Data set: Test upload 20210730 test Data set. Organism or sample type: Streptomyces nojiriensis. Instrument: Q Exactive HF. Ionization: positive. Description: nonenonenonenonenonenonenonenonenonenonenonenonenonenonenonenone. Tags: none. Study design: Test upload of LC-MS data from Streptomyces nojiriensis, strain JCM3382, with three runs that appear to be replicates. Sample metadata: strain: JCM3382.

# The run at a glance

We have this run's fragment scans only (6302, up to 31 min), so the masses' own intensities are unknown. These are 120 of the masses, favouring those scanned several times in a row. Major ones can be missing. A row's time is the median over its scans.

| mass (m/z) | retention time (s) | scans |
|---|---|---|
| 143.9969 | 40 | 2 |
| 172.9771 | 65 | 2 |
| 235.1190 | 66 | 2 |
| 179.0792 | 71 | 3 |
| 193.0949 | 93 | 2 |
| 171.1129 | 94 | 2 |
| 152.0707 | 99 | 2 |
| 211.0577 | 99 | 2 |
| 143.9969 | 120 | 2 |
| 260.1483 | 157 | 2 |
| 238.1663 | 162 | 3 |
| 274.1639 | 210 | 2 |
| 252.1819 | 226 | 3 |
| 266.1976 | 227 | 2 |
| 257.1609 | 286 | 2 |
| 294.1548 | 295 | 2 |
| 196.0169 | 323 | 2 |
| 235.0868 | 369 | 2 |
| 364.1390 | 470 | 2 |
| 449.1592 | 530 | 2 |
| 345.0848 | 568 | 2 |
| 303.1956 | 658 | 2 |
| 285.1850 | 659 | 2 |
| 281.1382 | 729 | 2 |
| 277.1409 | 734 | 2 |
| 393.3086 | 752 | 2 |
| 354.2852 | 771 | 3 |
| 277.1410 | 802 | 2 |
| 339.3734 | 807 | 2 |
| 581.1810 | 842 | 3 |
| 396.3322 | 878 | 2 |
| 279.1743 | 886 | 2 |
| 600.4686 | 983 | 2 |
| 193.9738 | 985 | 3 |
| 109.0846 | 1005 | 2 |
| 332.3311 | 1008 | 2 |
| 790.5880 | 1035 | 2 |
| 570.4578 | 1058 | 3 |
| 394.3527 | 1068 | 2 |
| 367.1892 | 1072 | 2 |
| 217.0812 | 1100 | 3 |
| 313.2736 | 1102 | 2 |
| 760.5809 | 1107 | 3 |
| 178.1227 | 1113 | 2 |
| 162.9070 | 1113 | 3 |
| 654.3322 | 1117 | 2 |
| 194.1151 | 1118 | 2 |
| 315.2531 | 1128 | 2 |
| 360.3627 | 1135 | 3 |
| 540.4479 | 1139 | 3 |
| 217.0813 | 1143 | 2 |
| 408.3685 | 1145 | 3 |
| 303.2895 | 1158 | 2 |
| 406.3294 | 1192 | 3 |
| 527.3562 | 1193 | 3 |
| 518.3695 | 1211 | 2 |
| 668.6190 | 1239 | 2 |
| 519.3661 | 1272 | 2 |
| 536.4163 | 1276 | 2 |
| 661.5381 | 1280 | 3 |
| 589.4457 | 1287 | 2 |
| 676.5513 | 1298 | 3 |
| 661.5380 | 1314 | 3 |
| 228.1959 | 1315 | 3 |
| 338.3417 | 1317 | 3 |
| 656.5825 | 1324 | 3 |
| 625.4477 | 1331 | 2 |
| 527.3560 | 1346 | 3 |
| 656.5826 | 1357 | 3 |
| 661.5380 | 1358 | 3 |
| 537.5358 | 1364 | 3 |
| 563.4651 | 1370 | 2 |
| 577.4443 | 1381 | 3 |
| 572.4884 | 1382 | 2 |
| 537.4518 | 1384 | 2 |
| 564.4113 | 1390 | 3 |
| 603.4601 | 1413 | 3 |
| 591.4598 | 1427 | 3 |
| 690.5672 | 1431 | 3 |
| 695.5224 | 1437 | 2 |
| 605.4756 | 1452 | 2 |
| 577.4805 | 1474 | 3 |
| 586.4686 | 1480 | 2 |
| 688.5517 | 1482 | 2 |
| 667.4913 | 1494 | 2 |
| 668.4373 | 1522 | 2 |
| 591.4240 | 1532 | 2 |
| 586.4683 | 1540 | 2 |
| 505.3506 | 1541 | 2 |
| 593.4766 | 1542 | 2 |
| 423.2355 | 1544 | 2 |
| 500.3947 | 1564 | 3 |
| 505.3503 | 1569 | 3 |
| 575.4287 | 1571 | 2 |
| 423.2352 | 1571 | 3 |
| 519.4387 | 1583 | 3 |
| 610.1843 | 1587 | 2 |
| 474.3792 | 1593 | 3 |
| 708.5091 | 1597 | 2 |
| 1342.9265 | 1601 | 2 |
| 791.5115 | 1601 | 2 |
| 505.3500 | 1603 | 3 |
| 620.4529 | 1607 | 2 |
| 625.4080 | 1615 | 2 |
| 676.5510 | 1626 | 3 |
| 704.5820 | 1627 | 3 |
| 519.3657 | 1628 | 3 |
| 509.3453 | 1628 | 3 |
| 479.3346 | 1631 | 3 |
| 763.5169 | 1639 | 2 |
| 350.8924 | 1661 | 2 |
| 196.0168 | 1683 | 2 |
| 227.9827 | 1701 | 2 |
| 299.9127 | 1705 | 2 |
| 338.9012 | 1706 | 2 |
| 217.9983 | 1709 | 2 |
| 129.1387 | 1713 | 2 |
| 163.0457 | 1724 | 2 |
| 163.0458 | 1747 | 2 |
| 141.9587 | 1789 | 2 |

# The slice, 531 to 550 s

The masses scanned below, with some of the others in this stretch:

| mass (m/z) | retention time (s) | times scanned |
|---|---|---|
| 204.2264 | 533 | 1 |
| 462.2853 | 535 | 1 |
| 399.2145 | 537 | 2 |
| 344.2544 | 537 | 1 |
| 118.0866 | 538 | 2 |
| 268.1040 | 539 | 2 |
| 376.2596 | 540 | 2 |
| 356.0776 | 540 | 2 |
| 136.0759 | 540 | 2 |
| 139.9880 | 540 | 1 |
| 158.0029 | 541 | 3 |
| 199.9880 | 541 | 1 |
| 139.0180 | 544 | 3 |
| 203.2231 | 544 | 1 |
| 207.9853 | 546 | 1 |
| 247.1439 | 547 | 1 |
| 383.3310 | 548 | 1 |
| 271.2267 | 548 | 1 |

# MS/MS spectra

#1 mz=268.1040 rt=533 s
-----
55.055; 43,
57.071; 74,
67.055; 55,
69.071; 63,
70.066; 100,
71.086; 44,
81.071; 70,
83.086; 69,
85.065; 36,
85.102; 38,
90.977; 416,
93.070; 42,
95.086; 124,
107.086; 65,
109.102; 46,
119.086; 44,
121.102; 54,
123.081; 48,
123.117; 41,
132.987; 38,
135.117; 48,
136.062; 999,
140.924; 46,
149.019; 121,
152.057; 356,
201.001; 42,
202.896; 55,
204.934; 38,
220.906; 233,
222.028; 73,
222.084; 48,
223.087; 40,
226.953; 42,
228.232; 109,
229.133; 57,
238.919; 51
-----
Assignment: Ion C10H14N5O4+, likely [M+H]+ of C10H13N5O4; structure open.
Peaks: 55.055 C4H7+ | 57.071 C4H9+ | 67.055 C5H7+ | 69.071 C5H9+ | 70.066 C4H8N+ | 71.086 C5H11+ | 81.071 C6H9+ | 83.086 C6H11+ | 93.070 C7H9+ | 95.086 C7H11+ | 136.062 C5H6N5+ | 152.057 C5H6N5O+

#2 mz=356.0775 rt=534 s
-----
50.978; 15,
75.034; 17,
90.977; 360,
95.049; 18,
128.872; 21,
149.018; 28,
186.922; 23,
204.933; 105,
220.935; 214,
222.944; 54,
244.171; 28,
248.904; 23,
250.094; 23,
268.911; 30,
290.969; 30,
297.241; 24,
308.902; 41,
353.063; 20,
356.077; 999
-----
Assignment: Likely inorganic or metal-containing ion.

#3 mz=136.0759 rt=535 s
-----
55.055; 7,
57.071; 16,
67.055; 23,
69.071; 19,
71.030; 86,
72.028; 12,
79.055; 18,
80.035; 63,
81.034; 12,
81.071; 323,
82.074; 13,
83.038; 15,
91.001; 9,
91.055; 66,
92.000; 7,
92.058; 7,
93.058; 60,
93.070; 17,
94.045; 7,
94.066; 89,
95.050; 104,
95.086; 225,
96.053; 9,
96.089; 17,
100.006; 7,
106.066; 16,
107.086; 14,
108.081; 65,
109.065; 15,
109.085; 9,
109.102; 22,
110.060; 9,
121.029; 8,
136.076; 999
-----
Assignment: Ion formula C8H10NO+; adduct and structure open.
Peaks: 67.055 C5H7+ | 69.071 C5H9+ | 79.055 C6H7+ | 81.071 C6H9+ | 91.055 C7H7+ | 93.058 C6H7N+• | 93.070 C7H9+ | 94.066 C6H8N+ | 95.050 C6H7O+ | 106.066 C7H8N+ | 108.081 C7H10N+ | 109.065 C7H9O+ | 136.076 precursor

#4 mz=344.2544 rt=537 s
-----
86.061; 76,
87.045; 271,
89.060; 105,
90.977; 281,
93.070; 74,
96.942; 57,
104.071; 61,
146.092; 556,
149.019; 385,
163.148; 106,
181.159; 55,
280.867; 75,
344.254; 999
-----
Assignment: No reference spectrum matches. Formula: undetermined. Small ions: 163.148 C12H19+, 104.071 C4H10NO2+, 93.070 C7H9+.

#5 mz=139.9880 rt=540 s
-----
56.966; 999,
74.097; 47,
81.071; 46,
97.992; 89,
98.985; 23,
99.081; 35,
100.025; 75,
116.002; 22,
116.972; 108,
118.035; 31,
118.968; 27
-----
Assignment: Likely inorganic or metal-containing ion.

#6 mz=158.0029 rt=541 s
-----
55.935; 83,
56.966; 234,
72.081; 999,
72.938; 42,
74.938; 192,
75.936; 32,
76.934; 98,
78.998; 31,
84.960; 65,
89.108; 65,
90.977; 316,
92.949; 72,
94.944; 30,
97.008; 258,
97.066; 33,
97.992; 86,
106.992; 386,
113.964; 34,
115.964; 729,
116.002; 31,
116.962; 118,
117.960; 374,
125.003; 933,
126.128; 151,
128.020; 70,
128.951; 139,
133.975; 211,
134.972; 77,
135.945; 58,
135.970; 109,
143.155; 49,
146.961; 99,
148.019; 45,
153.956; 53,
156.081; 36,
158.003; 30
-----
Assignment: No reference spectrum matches. Formula: undetermined.

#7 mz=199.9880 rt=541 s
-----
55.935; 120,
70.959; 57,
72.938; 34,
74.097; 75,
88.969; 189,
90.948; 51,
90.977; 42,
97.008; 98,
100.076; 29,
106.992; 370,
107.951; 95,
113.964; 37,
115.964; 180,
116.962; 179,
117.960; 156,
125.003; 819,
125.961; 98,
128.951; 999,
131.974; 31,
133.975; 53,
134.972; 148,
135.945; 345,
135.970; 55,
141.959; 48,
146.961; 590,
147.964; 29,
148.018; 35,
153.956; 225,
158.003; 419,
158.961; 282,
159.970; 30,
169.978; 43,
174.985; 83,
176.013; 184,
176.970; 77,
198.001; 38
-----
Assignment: Likely iron adduct ion: FeC5H8N2O3+.

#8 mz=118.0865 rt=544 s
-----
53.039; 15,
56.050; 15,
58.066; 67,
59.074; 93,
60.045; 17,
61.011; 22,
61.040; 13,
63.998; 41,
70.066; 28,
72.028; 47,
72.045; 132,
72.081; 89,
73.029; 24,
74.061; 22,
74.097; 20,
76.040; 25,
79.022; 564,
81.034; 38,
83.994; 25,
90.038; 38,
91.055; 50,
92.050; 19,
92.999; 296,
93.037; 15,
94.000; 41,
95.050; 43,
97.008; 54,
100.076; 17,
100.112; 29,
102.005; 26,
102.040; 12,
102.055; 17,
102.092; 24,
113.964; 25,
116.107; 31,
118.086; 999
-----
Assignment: Best ion formula, uncertain: C5H12NO2+. This spectrum alone may not be enough to confirm it.

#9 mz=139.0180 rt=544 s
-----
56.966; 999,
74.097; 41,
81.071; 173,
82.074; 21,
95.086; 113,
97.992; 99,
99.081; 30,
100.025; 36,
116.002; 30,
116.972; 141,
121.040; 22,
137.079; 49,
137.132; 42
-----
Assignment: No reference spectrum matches. Formula: undetermined.

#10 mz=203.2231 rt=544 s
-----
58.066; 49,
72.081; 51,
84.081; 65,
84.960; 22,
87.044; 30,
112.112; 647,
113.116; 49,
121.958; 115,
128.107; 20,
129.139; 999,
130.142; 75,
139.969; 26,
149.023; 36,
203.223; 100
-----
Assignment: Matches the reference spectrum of Spermine. Formula C10H26N4, ion [M+H]+, structure NCCCNCCCCNCCCN.
Peaks: 58.066 C3H8N+ | 72.081 C4H10N+ | 84.081 C5H10N+ | 129.139 C7H17N2+ | 203.223 precursor

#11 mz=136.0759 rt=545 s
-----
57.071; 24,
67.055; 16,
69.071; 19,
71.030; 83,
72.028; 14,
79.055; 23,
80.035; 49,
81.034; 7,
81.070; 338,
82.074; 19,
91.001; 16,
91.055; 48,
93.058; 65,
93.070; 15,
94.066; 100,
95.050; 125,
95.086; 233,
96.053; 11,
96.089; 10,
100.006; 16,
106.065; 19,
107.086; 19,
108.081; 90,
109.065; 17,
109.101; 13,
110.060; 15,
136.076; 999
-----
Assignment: Ion formula C8H10NO+; adduct and structure open.
Peaks: 67.055 C5H7+ | 69.071 C5H9+ | 79.055 C6H7+ | 81.070 C6H9+ | 91.055 C7H7+ | 93.058 C6H7N+• | 93.070 C7H9+ | 94.066 C6H8N+ | 95.050 C6H7O+ | 106.065 C7H8N+ | 108.081 C7H10N+ | 109.065 C7H9O+ | 110.060 C6H8NO+ | 136.076 precursor

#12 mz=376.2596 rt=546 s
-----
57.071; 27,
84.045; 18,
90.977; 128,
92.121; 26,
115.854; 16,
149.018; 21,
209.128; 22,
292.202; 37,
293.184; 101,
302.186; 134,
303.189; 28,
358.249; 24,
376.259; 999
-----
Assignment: Best ion formula, uncertain: C21H34N3O3+. This spectrum alone may not be enough to confirm it.

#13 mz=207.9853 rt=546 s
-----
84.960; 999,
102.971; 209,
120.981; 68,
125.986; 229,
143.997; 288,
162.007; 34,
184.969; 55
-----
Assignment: Likely inorganic or metal-containing ion.

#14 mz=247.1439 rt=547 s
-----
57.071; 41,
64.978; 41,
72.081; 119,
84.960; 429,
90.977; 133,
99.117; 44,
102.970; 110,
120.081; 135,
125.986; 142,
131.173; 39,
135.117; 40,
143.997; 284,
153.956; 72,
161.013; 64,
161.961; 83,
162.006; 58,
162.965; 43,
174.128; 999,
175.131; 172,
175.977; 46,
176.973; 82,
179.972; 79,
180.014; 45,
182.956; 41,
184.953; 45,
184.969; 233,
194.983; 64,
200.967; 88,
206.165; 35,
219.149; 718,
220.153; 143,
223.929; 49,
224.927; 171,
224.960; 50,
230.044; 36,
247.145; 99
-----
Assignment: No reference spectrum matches. Formula: undetermined. Mass differences fit CO to 219.149. Small ions: 174.128 C12H16N+, 120.081 C8H10N+, 72.081 C4H10N+.

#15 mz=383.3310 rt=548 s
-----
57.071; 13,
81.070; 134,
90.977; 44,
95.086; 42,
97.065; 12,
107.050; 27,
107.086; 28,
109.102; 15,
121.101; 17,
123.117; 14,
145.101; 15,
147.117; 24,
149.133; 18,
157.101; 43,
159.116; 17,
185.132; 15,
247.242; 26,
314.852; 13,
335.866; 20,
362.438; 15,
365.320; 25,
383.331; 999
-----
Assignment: Ion formula C27H43O+; adduct and structure open. Class: Steroids and steroid derivatives.
Candidates, with the chance of each: 0.31 3,5-cholestadien-7-one, CC(C)CCCC(C)C1CCC2C3C(=O)C=C4C=CCCC4(C)C3CCC12C as [M+H]+ | 0.28 CC(C)CCCC(C)C1CCC2C3=CC=C4CC(=O)CCC4(C)C3CCC21C as [M+H]+ | 0.04 alfacalcidol, C=C1C(=CC=C2CCCC3(C)C2CCC3C(C)CCCC(C)C)CC(O)CC1O as [M+H-H2O]+ | 0.37 other
Peaks: 57.071 C4H9+ | 81.070 C6H9+ | 95.086 C7H11+ | 97.065 C6H9O+ | 107.050 C7H7O+ | 107.086 C8H11+ | 109.102 C8H13+ | 121.101 C9H13+ | 123.117 C9H15+ | 145.101 C11H13+ | 147.117 C11H15+ | 149.133 C11H17+ | 157.101 C12H13+ | 159.116 C12H15+ | 185.132 C14H17+ | 247.242 C18H31+ | 383.331 precursor

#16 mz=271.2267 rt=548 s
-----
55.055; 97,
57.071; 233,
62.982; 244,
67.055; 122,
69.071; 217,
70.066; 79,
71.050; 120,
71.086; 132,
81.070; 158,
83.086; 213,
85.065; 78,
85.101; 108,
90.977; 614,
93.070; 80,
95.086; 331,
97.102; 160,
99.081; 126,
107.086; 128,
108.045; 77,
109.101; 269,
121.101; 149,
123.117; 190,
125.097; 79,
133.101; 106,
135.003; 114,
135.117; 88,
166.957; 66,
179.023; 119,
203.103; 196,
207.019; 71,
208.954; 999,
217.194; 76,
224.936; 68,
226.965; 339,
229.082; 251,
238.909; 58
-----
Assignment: Best ion formula, uncertain: C16H31O3+. Some main peaks are unassigned, so the spectrum may be mixed.

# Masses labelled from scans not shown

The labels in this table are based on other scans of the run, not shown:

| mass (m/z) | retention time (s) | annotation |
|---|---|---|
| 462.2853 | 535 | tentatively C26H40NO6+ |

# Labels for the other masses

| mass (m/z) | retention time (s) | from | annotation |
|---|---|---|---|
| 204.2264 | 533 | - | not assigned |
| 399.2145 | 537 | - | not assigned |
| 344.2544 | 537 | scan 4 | not assigned |
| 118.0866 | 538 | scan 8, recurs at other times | tentatively C5H12NO2+ (perhaps background, or a peak's tail) |
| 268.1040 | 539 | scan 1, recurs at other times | probably C10H13N5O4 [M+H]+ (perhaps background, or a peak's tail) |
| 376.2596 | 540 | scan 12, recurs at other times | tentatively C21H34N3O3+ (perhaps background, or a peak's tail) |
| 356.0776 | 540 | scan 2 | probably an inorganic or metal-containing ion |
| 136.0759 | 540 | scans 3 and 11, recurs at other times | C8H10NO+ (perhaps background, or a peak's tail) |
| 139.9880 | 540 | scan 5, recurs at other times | probably an inorganic or metal-containing ion (perhaps background, or a peak's tail) |
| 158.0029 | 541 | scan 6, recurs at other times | not assigned (perhaps background, or a peak's tail) |
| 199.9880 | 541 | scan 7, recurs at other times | probably an iron adduct ion (perhaps background, or a peak's tail) |
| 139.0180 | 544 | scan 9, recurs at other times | not assigned (perhaps background, or a peak's tail) |
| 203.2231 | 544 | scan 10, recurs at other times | putatively Spermine, C10H26N4 [M+H]+ (perhaps background, or a peak's tail) |
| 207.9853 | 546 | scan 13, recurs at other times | probably an inorganic or metal-containing ion (perhaps background, or a peak's tail) |
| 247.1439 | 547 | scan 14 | not assigned |
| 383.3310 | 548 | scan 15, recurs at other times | C27H43O+ (perhaps background, or a peak's tail) |
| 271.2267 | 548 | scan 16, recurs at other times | tentatively C16H31O3+ (the spectrum may be mixed) (perhaps background, or a peak's tail) |